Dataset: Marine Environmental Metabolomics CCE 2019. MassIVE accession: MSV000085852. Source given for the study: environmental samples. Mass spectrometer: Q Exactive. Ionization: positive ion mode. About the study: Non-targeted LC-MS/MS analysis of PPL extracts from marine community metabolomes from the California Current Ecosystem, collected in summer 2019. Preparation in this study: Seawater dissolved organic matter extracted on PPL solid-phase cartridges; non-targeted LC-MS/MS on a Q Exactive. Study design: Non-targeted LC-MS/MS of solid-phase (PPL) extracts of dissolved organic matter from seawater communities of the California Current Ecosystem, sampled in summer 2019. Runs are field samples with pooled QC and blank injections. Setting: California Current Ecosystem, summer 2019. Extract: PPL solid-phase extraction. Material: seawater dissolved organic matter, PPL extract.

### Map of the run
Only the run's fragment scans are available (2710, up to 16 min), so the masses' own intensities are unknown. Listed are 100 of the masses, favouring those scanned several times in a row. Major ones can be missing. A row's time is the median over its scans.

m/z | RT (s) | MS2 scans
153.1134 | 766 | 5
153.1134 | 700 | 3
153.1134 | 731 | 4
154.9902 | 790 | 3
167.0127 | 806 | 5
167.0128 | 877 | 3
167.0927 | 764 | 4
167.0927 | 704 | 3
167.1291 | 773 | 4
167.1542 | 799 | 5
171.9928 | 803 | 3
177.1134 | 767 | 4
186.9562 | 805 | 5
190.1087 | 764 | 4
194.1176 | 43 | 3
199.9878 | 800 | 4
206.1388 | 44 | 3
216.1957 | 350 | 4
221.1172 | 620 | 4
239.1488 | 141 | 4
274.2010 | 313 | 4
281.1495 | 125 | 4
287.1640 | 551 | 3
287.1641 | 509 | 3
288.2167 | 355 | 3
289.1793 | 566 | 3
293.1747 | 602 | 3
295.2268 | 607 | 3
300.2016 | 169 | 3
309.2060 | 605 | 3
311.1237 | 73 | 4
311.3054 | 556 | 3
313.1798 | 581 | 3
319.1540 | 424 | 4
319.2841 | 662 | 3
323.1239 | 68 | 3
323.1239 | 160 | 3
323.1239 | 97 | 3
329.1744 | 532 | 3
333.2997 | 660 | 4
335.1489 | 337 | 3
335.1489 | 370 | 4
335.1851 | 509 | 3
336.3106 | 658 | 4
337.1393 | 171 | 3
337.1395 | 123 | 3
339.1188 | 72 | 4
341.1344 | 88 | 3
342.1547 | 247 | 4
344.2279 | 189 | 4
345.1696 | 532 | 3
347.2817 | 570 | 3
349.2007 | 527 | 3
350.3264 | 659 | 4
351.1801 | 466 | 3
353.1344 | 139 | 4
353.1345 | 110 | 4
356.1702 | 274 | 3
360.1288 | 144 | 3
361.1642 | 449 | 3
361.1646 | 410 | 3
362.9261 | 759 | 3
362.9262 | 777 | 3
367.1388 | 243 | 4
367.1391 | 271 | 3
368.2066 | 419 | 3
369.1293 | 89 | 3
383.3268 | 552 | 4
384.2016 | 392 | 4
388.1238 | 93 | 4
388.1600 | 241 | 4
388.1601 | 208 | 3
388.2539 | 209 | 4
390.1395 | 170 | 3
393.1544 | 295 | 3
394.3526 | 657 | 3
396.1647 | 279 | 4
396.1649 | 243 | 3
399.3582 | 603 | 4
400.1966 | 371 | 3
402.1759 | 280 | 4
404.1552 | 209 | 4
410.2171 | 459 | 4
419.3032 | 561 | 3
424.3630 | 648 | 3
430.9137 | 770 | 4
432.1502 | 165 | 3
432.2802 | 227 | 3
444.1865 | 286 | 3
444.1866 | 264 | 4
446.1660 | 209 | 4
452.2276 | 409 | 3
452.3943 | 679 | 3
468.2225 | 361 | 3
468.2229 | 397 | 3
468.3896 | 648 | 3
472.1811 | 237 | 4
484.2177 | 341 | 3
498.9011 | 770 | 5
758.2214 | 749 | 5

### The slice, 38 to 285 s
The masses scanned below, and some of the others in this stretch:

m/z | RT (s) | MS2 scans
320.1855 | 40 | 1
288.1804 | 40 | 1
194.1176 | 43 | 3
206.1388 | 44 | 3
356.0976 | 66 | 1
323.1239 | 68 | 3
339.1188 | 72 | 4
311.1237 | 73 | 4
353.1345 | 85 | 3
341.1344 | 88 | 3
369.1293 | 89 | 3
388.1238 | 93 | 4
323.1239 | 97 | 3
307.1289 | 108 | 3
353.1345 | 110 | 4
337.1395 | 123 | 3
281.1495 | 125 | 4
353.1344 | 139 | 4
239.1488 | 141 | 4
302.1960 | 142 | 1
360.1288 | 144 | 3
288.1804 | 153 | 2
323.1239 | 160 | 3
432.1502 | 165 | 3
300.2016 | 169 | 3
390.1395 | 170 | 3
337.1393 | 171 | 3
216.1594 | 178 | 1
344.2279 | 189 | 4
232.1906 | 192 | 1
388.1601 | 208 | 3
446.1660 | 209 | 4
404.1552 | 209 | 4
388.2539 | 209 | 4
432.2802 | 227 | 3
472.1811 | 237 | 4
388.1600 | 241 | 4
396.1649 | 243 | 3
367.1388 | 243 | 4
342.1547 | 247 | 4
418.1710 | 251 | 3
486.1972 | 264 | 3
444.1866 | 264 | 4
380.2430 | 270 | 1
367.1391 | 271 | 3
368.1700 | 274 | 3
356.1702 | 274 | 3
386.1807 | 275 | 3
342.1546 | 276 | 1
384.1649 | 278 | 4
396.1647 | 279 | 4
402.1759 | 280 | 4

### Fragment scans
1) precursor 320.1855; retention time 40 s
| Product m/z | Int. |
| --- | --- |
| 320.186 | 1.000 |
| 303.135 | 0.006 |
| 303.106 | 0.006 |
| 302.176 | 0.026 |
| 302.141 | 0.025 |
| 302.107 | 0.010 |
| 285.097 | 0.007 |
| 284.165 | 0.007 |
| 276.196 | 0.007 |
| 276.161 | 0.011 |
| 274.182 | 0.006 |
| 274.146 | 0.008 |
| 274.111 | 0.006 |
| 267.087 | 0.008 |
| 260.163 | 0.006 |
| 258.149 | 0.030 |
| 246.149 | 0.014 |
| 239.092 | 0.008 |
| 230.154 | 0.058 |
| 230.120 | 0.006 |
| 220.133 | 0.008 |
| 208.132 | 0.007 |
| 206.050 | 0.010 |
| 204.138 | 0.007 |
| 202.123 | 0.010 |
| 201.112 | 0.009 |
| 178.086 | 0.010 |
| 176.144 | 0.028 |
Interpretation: Tentative composition C18H26NO4+.
Peak formulas, by exact mass:
- 176.144: C12H18N+ (loss of C6H8O4)
- 178.086: C10H12NO2+ (loss of C8H14O2)
- 201.112: C10H17O4+ (loss of C8H9N)
- 202.123: C13H16NO+ (loss of C5H10O3)
- 204.138: C13H18NO+ (loss of C5H8O3)
- 220.133: C13H18NO2+ (loss of C5H8O2)
- 230.154: C15H20NO+ (loss of C3H6O3)
- 246.149: C15H20NO2+ (loss of C3H6O2)
- 258.149: C16H20NO2+ (loss of C2H6O2)
- 274.182: C17H24NO2+ (loss of CH2O2)
- 276.161: C16H22NO3+ (loss of C2H4O)
- 276.196: C17H26NO2+ (loss of CO2)
- 284.165: C18H22NO2+ (loss of 2 H2O)
- 302.176: C18H24NO3+ (loss of H2O)
- 320.186: C18H26NO4+ precursor

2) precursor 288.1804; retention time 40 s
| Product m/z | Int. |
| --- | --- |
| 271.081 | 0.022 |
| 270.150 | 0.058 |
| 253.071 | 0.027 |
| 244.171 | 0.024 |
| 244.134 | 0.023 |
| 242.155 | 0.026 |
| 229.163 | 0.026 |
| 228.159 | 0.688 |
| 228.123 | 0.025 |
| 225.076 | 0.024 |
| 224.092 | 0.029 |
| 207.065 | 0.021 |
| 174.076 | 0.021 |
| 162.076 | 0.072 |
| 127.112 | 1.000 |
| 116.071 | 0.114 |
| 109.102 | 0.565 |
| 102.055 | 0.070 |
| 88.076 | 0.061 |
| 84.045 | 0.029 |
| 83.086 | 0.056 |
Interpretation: The ion is C14H26NO5+. Class: Carboxylic acids and derivatives.
Peak formulas, by exact mass:
- 83.086: C6H11+
- 88.076: C4H10NO+
- 102.055: C4H8NO2+ (loss of C10H18O3)
- 109.102: C8H13+ (loss of C6H13NO5)
- 116.071: C5H10NO2+ (loss of C9H16O3)
- 127.112: C8H15O+ (loss of C6H11NO4)
- 162.076: C6H12NO4+ (loss of C8H14O)
- 228.159: C12H22NO3+ (loss of C2H4O2)

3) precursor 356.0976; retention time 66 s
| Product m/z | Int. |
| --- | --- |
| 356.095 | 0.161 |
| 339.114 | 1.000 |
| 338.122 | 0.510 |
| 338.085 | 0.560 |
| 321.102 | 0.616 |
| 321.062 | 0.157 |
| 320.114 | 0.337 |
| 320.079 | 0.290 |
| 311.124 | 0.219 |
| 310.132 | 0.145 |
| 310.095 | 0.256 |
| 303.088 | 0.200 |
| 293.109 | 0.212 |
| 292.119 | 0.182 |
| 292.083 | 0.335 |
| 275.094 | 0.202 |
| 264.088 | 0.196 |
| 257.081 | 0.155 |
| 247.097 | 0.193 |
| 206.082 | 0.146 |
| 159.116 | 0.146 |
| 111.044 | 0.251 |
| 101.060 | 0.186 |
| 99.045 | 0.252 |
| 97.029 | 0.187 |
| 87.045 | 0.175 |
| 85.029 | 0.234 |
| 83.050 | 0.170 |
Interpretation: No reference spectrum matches. No formula scored well. Losses from the precursor: H2O + NH3 to 321.062, 2 H2O to 320.079, CH2O2 + H2O to 292.083. Low-mass fragments fit 111.044 C6H7O2+, 101.060 C5H9O2+, 99.045 C5H7O2+, 97.029 C5H5O2+, 87.045 C4H7O2+, 85.029 C4H5O2+, 83.050 C5H7O+.

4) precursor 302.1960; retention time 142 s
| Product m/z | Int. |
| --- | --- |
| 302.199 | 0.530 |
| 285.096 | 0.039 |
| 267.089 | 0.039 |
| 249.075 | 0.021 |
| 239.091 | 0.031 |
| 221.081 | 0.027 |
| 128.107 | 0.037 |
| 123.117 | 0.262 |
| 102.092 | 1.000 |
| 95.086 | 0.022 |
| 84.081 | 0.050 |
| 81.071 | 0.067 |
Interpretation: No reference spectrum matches. Candidate ion formulas, none certain: C15H28NO5+, score 0.79. If right, neutral C15H27NO5, [M+H]+. Assuming C15H28NO5+: fragments: 123.117 C9H15+, 102.092 C5H12NO+, 84.081 C5H10N+, 81.071 C6H9+.

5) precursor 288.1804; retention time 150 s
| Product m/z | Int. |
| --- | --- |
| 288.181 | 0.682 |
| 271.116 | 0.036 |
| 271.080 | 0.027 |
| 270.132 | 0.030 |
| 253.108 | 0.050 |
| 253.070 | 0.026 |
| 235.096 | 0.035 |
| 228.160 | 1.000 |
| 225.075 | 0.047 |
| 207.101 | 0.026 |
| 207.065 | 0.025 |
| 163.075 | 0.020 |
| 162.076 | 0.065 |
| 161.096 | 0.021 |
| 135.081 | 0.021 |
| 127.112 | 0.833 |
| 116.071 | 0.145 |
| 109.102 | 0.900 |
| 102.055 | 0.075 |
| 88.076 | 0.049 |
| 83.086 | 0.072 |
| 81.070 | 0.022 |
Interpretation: The ion is C14H26NO5+. Class: Carboxylic acids and derivatives.
Peak formulas, by exact mass:
- 83.086: C6H11+
- 88.076: C4H10NO+
- 102.055: C4H8NO2+ (loss of C10H18O3)
- 109.102: C8H13+ (loss of C6H13NO5)
- 116.071: C5H10NO2+ (loss of C9H16O3)
- 127.112: C8H15O+ (loss of C6H11NO4)
- 162.076: C6H12NO4+ (loss of C8H14O)
- 228.160: C12H22NO3+ (loss of C2H4O2)
- 288.181: C14H26NO5+ precursor

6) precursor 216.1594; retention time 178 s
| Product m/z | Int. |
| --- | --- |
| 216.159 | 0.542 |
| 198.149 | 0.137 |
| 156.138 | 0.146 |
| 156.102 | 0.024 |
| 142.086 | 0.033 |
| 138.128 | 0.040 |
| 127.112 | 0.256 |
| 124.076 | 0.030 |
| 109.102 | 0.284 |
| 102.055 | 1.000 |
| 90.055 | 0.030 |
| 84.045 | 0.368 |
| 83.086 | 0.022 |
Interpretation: C11H22NO3+; most likely C11H21NO3 as [M+H]+. No structure assigned.
Peak formulas, by exact mass:
- 84.045: C4H6NO+ (loss of C7H16O2)
- 102.055: C4H8NO2+ (loss of C7H14O)
- 109.102: C8H13+ (loss of C3H9NO3)
- 127.112: C8H15O+ (loss of C3H7NO2)
- 138.128: C9H16N+ (loss of C2H6O3)
- 156.138: C9H18NO+ (loss of C2H4O2)
- 198.149: C11H20NO2+ (loss of H2O)
- 216.159: C11H22NO3+ precursor

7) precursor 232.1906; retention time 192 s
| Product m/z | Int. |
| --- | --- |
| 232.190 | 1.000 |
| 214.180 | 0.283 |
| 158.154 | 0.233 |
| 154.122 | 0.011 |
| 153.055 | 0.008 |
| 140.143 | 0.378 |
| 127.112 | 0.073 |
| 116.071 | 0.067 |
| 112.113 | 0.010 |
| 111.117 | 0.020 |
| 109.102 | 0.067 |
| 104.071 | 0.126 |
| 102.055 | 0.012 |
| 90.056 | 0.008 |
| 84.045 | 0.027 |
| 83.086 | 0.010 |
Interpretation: C12H26NO3+; most likely C12H25NO3 as [M+H]+. No structure assigned. Class: Carboxylic acids and derivatives.
Peak formulas, by exact mass:
- 84.045: C4H6NO+
- 104.071: C4H10NO2+ (loss of C8H16O)
- 109.102: C8H13+
- 111.117: C8H15+ (loss of C4H11NO3)
- 116.071: C5H10NO2+ (loss of C7H16O)
- 127.112: C8H15O+ (loss of C4H11NO2)
- 140.143: C9H18N+ (loss of C3H8O3)
- 158.154: C9H20NO+ (loss of C3H6O2)
- 214.180: C12H24NO2+ (loss of H2O)
- 232.190: C12H26NO3+ precursor

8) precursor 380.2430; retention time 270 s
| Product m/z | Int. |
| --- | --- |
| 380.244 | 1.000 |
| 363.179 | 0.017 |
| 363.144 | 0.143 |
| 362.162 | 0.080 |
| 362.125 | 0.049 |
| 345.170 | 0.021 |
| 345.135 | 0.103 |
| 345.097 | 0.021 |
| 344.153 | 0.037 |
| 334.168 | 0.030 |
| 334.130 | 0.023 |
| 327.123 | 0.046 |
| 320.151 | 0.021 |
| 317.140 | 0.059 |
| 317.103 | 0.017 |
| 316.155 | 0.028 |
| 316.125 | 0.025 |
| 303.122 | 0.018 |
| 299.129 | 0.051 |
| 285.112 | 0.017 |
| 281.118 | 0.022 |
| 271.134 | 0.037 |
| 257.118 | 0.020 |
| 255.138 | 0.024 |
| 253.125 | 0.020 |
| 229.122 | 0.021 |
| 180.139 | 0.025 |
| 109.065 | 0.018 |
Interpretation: Tentative composition C21H34NO5+. This spectrum alone may not be enough to confirm it.

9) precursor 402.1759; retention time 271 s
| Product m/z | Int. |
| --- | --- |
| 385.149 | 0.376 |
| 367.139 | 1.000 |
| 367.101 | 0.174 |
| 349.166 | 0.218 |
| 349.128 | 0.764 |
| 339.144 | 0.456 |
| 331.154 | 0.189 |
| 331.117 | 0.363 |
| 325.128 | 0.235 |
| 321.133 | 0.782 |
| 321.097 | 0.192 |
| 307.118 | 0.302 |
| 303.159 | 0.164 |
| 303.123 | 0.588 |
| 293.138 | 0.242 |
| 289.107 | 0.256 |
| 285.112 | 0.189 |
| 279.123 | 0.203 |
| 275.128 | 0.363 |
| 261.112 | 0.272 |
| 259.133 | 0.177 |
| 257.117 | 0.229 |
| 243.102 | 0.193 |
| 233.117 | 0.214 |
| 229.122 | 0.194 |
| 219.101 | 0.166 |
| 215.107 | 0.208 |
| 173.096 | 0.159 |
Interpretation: C18H28NO9+; most likely C18H24O9 as [M+NH4]+. No structure assigned.
Peak formulas, by exact mass:
- 173.096: C12H13O+
- 215.107: C14H15O2+
- 229.122: C15H17O2+
- 233.117: C14H17O3+ (loss of C4H11NO6)
- 243.102: C15H15O3+
- 257.117: C16H17O3+
- 259.133: C16H19O3+
- 261.112: C15H17O4+
- 275.128: C16H19O4+
- 279.123: C15H19O5+ (loss of C3H9NO4)
- 285.112: C17H17O4+
- 289.107: C16H17O5+
- 303.123: C17H19O5+
- 307.118: C16H19O6+
- 321.097: C16H17O7+
- 321.133: C17H21O6+
- 367.139: C18H23O8+ (loss of H2O + NH3)
- 385.149: C18H25O9+ (loss of NH3)

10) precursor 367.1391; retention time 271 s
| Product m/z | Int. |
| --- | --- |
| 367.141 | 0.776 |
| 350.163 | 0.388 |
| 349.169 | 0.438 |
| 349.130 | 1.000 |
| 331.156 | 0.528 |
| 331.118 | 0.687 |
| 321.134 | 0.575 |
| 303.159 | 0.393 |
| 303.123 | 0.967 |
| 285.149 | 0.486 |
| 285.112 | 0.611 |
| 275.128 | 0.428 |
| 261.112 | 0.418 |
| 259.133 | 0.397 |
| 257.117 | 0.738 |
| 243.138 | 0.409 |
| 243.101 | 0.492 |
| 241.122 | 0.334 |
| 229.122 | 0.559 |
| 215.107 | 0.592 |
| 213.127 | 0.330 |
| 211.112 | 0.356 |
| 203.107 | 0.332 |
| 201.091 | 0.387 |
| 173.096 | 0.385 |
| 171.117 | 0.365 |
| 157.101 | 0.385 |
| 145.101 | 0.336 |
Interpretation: The ion is C18H23O8+.
Peak formulas, by exact mass:
- 145.101: C11H13+
- 157.101: C12H13+
- 171.117: C13H15+ (loss of C5H8O8)
- 173.096: C12H13O+ (loss of C6H10O7)
- 201.091: C13H13O2+ (loss of C5H10O6)
- 203.107: C13H15O2+ (loss of C5H8O6)
- 211.112: C15H15O+ (loss of C3H8O7)
- 213.127: C15H17O+ (loss of C3H6O7)
- 215.107: C14H15O2+ (loss of C4H8O6)
- 243.138: C16H19O2+ (loss of C2H4O6)
- 257.117: C16H17O3+ (loss of C2H6O5)
- 259.133: C16H19O3+ (loss of C2H4O5)
- 275.128: C16H19O4+ (loss of C2H4O4)
- 285.112: C17H17O4+
- 303.123: C17H19O5+ (loss of CH2O2 + H2O)
- 321.134: C17H21O6+ (loss of CH2O2)
- 331.118: C18H19O6+ (loss of 2 H2O)
- 349.130: C18H21O7+ (loss of H2O)
- 367.141: C18H23O8+ precursor

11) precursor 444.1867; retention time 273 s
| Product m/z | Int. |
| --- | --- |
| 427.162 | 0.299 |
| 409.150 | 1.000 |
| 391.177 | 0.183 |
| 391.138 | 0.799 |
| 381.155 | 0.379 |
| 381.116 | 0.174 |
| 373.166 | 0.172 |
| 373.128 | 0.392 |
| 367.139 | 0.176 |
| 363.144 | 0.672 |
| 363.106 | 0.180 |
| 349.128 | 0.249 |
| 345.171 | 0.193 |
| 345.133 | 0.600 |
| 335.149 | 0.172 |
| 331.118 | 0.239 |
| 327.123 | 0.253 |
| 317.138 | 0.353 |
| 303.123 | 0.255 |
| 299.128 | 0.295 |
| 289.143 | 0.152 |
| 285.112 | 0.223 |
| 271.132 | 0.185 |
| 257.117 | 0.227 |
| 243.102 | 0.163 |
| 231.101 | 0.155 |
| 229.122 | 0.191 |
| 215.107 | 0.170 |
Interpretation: C20H30NO10+; most likely C20H26O10 as [M+NH4]+. No structure assigned.
Peak formulas, by exact mass:
- 215.107: C14H15O2+
- 229.122: C15H17O2+
- 231.101: C14H15O3+
- 243.102: C15H15O3+
- 285.112: C17H17O4+
- 299.128: C18H19O4+
- 303.123: C17H19O5+
- 317.138: C18H21O5+
- 327.123: C19H19O5+
- 331.118: C18H19O6+
- 335.149: C18H23O6+ (loss of C2H7NO4)
- 345.133: C19H21O6+
- 363.144: C19H23O7+
- 367.139: C18H23O8+ (loss of C2H7NO2)
- 381.155: C19H25O8+ (loss of CH5NO2)
- 409.150: C20H25O9+ (loss of H2O + NH3)
- 427.162: C20H27O10+ (loss of NH3)

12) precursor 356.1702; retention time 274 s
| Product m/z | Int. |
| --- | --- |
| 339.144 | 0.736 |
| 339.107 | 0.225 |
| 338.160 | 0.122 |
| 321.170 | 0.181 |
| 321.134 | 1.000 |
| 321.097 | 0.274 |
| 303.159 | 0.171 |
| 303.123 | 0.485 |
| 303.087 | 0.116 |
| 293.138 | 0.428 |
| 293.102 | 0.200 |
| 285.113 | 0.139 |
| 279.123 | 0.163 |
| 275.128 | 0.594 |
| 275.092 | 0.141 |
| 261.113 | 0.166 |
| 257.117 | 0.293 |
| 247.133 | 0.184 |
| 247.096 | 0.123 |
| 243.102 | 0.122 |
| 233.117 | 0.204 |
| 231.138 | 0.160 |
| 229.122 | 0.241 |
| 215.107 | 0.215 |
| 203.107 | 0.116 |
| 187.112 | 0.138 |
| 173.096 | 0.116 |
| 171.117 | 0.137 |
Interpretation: The ion is C17H26NO7+.
Peak formulas, by exact mass:
- 171.117: C13H15+ (loss of C4H11NO7)
- 173.096: C12H13O+ (loss of C5H13NO6)
- 187.112: C13H15O+ (loss of C4H11NO6)
- 203.107: C13H15O2+ (loss of C4H11NO5)
- 215.107: C14H15O2+
- 229.122: C15H17O2+
- 231.138: C15H19O2+ (loss of C2H7NO5)
- 233.117: C14H17O3+ (loss of C3H9NO4)
- 243.102: C15H15O3+
- 247.133: C15H19O3+ (loss of C2H7NO4)
- 257.117: C16H17O3+
- 261.113: C15H17O4+
- 275.092: C15H15O5+
- 275.128: C16H19O4+
- 279.123: C15H19O5+ (loss of C2H7NO2)
- 285.113: C17H17O4+
- 293.102: C15H17O6+
- 293.138: C16H21O5+ (loss of CH5NO2)
- 303.123: C17H19O5+ (loss of 2 H2O + NH3)
- 321.134: C17H21O6+ (loss of H2O + NH3)
- 338.160: C17H24NO6+ (loss of H2O)
- 339.144: C17H23O7+ (loss of NH3)

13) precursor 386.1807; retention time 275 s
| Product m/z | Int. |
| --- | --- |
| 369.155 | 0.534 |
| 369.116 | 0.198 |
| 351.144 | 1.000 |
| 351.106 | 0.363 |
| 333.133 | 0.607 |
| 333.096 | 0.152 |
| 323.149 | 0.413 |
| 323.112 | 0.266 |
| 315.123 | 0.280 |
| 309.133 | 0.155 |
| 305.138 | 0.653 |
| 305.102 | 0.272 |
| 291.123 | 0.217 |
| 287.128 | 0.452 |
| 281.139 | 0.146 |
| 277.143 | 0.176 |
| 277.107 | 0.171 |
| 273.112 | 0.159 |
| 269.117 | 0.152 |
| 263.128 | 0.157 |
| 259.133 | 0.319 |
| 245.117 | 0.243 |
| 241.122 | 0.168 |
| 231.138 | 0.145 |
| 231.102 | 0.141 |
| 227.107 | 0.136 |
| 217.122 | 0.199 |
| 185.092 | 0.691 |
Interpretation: C18H28NO8+; most likely C18H24O8 as [M+NH4]+. No structure assigned.
Peak formulas, by exact mass:
- 217.122: C14H17O2+ (loss of C4H11NO6)
- 227.107: C15H15O2+
- 231.138: C15H19O2+ (loss of C3H9NO6)
- 241.122: C16H17O2+
- 245.117: C15H17O3+
- 259.133: C16H19O3+
- 263.128: C15H19O4+ (loss of C3H9NO4)
- 269.117: C17H17O3+
- 273.112: C16H17O4+
- 277.107: C15H17O5+
- 277.143: C16H21O4+ (loss of C2H7NO4)
- 281.139: C15H21O5+ (loss of C3H7NO3)
- 287.128: C17H19O4+
- 291.123: C16H19O5+
- 305.102: C16H17O6+
- 305.138: C17H21O5+
- 315.123: C18H19O5+
- 323.149: C17H23O6+ (loss of CH5NO2)
- 333.133: C18H21O6+ (loss of 2 H2O + NH3)
- 351.144: C18H23O7+ (loss of H2O + NH3)
- 369.155: C18H25O8+ (loss of NH3)

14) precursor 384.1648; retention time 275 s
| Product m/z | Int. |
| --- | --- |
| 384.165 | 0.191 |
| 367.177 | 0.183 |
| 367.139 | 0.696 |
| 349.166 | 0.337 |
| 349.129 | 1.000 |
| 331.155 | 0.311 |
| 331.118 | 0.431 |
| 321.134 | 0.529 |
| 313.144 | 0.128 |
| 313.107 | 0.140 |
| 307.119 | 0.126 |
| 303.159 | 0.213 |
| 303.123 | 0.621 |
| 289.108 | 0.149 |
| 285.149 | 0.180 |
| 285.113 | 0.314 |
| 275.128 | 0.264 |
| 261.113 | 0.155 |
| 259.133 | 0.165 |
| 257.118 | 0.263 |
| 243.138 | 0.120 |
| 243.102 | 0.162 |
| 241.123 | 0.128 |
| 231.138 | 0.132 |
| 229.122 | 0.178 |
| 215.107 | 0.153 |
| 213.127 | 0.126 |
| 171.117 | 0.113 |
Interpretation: C18H26NO8+; most likely C18H22O8 as [M+NH4]+. No structure assigned.
Peak formulas, by exact mass:
- 171.117: C13H15+
- 213.127: C15H17O+ (loss of C3H9NO7)
- 215.107: C14H15O2+ (loss of C4H11NO6)
- 229.122: C15H17O2+ (loss of C3H9NO6)
- 241.123: C16H17O2+
- 243.102: C15H15O3+
- 243.138: C16H19O2+ (loss of C2H7NO6)
- 257.118: C16H17O3+
- 259.133: C16H19O3+ (loss of C2H7NO5)
- 261.113: C15H17O4+ (loss of C3H9NO4)
- 275.128: C16H19O4+ (loss of C2H7NO4)
- 285.113: C17H17O4+
- 289.108: C16H17O5+
- 303.123: C17H19O5+
- 307.119: C16H19O6+ (loss of C2H7NO2)
- 313.107: C18H17O5+
- 321.134: C17H21O6+ (loss of CH5NO2)
- 331.118: C18H19O6+ (loss of 2 H2O + NH3)
- 349.129: C18H21O7+ (loss of H2O + NH3)
- 367.139: C18H23O8+ (loss of NH3)
- 384.165: C18H26NO8+ precursor

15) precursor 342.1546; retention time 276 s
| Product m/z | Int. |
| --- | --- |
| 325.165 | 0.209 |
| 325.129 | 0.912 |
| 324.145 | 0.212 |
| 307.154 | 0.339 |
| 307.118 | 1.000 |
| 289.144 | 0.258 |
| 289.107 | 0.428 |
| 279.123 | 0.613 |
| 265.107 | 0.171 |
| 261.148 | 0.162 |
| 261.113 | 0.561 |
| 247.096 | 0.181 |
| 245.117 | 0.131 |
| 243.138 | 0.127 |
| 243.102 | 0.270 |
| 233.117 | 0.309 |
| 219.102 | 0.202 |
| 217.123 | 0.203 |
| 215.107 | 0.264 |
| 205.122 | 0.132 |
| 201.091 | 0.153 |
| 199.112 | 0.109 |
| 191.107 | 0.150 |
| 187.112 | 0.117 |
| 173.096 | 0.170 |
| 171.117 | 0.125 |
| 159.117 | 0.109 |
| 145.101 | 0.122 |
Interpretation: The ion is C16H24NO7+.
Peak formulas, by exact mass:
- 145.101: C11H13+ (loss of C5H11NO7)
- 159.117: C12H15+ (loss of C4H9NO7)
- 171.117: C13H15+ (loss of C3H9NO7)
- 173.096: C12H13O+ (loss of C4H11NO6)
- 187.112: C13H15O+ (loss of C3H9NO6)
- 191.107: C12H15O2+ (loss of C4H9NO5)
- 199.112: C14H15O+
- 201.091: C13H13O2+
- 205.122: C13H17O2+ (loss of C3H7NO5)
- 215.107: C14H15O2+
- 217.123: C14H17O2+ (loss of C2H7NO5)
- 219.102: C13H15O3+ (loss of C3H9NO4)
- 233.117: C14H17O3+ (loss of C2H7NO4)
- 243.102: C15H15O3+
- 245.117: C15H17O3+
- 261.113: C15H17O4+
- 265.107: C14H17O5+ (loss of C2H7NO2)
- 289.107: C16H17O5+ (loss of 2 H2O + NH3)
- 307.118: C16H19O6+ (loss of H2O + NH3)
- 324.145: C16H22NO6+ (loss of H2O)
- 325.129: C16H21O7+ (loss of NH3)

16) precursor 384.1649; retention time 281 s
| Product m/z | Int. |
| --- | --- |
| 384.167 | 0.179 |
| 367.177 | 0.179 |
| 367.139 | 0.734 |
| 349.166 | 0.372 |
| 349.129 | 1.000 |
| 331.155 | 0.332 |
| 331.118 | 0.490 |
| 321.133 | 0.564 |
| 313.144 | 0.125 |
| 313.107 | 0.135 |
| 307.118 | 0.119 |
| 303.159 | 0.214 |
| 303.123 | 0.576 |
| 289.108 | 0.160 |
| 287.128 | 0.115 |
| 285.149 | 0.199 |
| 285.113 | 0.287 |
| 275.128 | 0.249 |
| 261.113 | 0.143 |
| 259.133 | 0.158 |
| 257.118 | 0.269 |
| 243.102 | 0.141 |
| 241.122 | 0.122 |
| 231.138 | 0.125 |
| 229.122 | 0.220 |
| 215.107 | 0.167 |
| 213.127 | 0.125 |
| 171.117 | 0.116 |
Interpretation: C18H26NO8+; most likely C18H22O8 as [M+NH4]+. No structure assigned.
Peak formulas, by exact mass:
- 171.117: C13H15+
- 213.127: C15H17O+ (loss of C3H9NO7)
- 215.107: C14H15O2+ (loss of C4H11NO6)
- 229.122: C15H17O2+ (loss of C3H9NO6)
- 231.138: C15H19O2+ (loss of C3H7NO6)
- 241.122: C16H17O2+
- 243.102: C15H15O3+
- 257.118: C16H17O3+
- 259.133: C16H19O3+ (loss of C2H7NO5)
- 261.113: C15H17O4+ (loss of C3H9NO4)
- 275.128: C16H19O4+ (loss of C2H7NO4)
- 285.113: C17H17O4+
- 287.128: C17H19O4+
- 289.108: C16H17O5+
- 303.123: C17H19O5+
- 307.118: C16H19O6+ (loss of C2H7NO2)
- 313.107: C18H17O5+
- 331.118: C18H19O6+ (loss of 2 H2O + NH3)
- 349.129: C18H21O7+ (loss of H2O + NH3)
- 367.139: C18H23O8+ (loss of NH3)
- 384.167: C18H26NO8+ precursor

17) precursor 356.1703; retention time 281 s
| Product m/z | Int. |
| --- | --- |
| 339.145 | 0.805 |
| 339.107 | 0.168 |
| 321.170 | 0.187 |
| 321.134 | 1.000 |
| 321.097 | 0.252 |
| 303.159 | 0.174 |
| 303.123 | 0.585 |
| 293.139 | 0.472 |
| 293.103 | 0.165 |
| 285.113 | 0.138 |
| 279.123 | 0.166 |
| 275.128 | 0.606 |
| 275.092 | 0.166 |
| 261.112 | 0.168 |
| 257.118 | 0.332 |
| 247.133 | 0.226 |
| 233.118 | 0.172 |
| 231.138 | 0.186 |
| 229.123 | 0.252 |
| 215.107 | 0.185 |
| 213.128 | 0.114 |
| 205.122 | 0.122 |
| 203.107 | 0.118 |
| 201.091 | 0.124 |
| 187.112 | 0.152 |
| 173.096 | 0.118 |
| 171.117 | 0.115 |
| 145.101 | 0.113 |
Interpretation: The ion is C17H26NO7+.
Peak formulas, by exact mass:
- 145.101: C11H13+
- 171.117: C13H15+ (loss of C4H11NO7)
- 173.096: C12H13O+ (loss of C5H13NO6)
- 187.112: C13H15O+ (loss of C4H11NO6)
- 203.107: C13H15O2+ (loss of C4H11NO5)
- 205.122: C13H17O2+ (loss of C4H9NO5)
- 213.128: C15H17O+
- 215.107: C14H15O2+
- 229.123: C15H17O2+
- 233.118: C14H17O3+ (loss of C3H9NO4)
- 247.133: C15H19O3+ (loss of C2H7NO4)
- 257.118: C16H17O3+
- 261.112: C15H17O4+
- 275.092: C15H15O5+
- 275.128: C16H19O4+
- 279.123: C15H19O5+ (loss of C2H7NO2)
- 285.113: C17H17O4+
- 293.103: C15H17O6+
- 293.139: C16H21O5+ (loss of CH5NO2)
- 303.123: C17H19O5+ (loss of 2 H2O + NH3)
- 321.134: C17H21O6+ (loss of H2O + NH3)
- 339.145: C17H23O7+ (loss of NH3)

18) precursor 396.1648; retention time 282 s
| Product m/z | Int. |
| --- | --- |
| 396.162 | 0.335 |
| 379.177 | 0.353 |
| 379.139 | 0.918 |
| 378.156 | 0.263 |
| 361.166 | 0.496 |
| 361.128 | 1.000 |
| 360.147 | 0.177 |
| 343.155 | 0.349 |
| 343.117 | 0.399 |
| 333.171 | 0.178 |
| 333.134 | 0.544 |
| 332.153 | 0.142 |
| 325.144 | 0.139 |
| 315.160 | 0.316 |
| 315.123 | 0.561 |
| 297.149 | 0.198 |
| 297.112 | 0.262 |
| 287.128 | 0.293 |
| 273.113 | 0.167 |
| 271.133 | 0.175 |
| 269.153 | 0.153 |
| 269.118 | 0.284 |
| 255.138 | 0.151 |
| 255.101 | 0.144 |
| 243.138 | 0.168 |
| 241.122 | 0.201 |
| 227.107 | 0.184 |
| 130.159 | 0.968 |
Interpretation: The ion is C19H26NO8+.
Peak formulas, by exact mass:
- 227.107: C15H15O2+ (loss of C4H11NO6)
- 241.122: C16H17O2+ (loss of C3H9NO6)
- 243.138: C16H19O2+ (loss of C3H7NO6)
- 255.101: C16H15O3+
- 255.138: C17H19O2+ (loss of C2H7NO6)
- 269.118: C17H17O3+
- 271.133: C17H19O3+ (loss of C2H7NO5)
- 273.113: C16H17O4+ (loss of C3H9NO4)
- 287.128: C17H19O4+ (loss of C2H7NO4)
- 297.112: C18H17O4+
- 315.123: C18H19O5+
- 333.134: C18H21O6+ (loss of CH5NO2)
- 361.128: C19H21O7+ (loss of H2O + NH3)
- 378.156: C19H24NO7+ (loss of H2O)
- 379.139: C19H23O8+ (loss of NH3)
- 396.162: C19H26NO8+ precursor

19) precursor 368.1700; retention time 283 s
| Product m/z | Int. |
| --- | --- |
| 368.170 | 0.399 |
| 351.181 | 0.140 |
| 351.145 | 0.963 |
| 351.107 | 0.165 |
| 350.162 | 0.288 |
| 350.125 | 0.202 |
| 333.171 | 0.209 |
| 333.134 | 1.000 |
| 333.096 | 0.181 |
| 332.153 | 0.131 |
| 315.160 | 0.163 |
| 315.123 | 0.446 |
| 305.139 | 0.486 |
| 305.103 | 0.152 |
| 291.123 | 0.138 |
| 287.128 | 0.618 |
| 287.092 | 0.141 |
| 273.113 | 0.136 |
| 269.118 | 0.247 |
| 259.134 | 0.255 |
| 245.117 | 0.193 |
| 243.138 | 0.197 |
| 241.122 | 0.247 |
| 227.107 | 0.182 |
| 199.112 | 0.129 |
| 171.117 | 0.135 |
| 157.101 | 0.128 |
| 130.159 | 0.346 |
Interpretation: The ion is C18H26NO7+.
Peak formulas, by exact mass:
- 157.101: C12H13+
- 171.117: C13H15+ (loss of C5H11NO7)
- 199.112: C14H15O+ (loss of C4H11NO6)
- 227.107: C15H15O2+
- 241.122: C16H17O2+
- 245.117: C15H17O3+ (loss of C3H9NO4)
- 259.134: C16H19O3+ (loss of C2H7NO4)
- 269.118: C17H17O3+
- 273.113: C16H17O4+
- 287.092: C16H15O5+
- 287.128: C17H19O4+
- 291.123: C16H19O5+ (loss of C2H7NO2)
- 305.103: C16H17O6+
- 305.139: C17H21O5+ (loss of CH5NO2)
- 315.123: C18H19O5+ (loss of 2 H2O + NH3)
- 333.134: C18H21O6+ (loss of H2O + NH3)
- 350.162: C18H24NO6+ (loss of H2O)
- 351.145: C18H23O7+ (loss of NH3)
- 368.170: C18H26NO7+ precursor

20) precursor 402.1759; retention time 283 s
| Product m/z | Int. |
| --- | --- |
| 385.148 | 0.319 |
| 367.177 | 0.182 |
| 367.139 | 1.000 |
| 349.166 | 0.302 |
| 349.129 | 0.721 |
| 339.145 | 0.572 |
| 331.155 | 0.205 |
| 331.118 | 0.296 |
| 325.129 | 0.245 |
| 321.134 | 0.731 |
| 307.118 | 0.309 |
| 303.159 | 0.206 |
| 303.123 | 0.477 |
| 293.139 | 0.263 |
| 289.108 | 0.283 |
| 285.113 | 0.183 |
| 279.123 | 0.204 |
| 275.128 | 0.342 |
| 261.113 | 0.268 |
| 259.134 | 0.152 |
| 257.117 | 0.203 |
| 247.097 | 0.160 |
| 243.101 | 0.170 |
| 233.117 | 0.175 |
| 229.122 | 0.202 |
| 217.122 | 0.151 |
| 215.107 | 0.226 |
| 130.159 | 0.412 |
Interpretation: The ion is C18H28NO9+.
Peak formulas, by exact mass:
- 215.107: C14H15O2+
- 217.122: C14H17O2+ (loss of C4H11NO7)
- 233.117: C14H17O3+ (loss of C4H11NO6)
- 257.117: C16H17O3+
- 259.134: C16H19O3+
- 261.113: C15H17O4+
- 275.128: C16H19O4+
- 279.123: C15H19O5+ (loss of C3H9NO4)
- 285.113: C17H17O4+
- 289.108: C16H17O5+
- 293.139: C16H21O5+ (loss of C2H7NO4)
- 303.123: C17H19O5+
- 307.118: C16H19O6+
- 321.134: C17H21O6+
- 325.129: C16H21O7+ (loss of C2H7NO2)
- 331.118: C18H19O6+
- 339.145: C17H23O7+ (loss of CH5NO2)
- 349.129: C18H21O7+ (loss of 2 H2O + NH3)
- 367.139: C18H23O8+ (loss of H2O + NH3)

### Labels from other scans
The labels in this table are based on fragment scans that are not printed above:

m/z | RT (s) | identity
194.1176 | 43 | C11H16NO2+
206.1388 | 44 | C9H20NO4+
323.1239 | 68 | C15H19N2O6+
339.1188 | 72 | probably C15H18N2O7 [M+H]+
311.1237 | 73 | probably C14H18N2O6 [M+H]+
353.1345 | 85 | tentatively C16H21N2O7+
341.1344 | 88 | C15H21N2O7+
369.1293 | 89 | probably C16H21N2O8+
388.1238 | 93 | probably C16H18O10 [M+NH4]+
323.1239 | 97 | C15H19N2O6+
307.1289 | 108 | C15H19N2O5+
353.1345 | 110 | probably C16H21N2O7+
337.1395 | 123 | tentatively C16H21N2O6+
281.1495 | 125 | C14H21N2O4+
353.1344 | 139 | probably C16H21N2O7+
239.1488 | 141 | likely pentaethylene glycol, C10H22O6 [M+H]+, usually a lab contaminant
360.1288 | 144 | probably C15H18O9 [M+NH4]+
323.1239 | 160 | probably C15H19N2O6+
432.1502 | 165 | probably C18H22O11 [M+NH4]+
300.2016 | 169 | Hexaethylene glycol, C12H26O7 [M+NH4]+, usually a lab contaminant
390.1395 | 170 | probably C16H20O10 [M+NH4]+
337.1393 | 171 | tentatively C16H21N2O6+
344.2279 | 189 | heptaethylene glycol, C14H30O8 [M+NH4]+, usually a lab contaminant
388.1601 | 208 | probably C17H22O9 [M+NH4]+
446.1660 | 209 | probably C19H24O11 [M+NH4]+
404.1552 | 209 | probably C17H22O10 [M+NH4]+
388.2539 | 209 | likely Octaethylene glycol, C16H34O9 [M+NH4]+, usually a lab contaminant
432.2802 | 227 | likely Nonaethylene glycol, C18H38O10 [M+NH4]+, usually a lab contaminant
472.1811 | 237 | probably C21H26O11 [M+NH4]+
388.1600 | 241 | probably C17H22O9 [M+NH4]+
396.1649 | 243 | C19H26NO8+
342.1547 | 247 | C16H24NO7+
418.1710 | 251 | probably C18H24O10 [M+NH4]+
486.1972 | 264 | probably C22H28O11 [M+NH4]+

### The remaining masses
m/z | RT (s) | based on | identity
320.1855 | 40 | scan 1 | tentatively C18H26NO4+
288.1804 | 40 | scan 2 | C14H26NO5+
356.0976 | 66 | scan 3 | unlabelled
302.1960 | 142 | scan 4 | unlabelled
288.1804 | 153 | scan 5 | C14H26NO5+
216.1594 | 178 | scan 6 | probably C11H21NO3 [M+H]+
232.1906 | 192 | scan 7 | probably C12H25NO3 [M+H]+
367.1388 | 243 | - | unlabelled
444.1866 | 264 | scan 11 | probably C20H26O10 [M+NH4]+
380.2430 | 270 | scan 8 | tentatively C21H34NO5+
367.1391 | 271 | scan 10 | C18H23O8+
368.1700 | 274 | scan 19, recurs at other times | C18H26NO7+ (perhaps background, or a peak's tail)
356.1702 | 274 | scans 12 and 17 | C17H26NO7+
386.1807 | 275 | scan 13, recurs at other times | probably C18H24O8 [M+NH4]+ (perhaps background, or a peak's tail)
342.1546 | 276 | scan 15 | C16H24NO7+
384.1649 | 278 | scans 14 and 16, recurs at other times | probably C18H22O8 [M+NH4]+ (perhaps background, or a peak's tail)
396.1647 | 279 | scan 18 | C19H26NO8+
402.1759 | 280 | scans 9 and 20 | probably C18H24O9 [M+NH4]+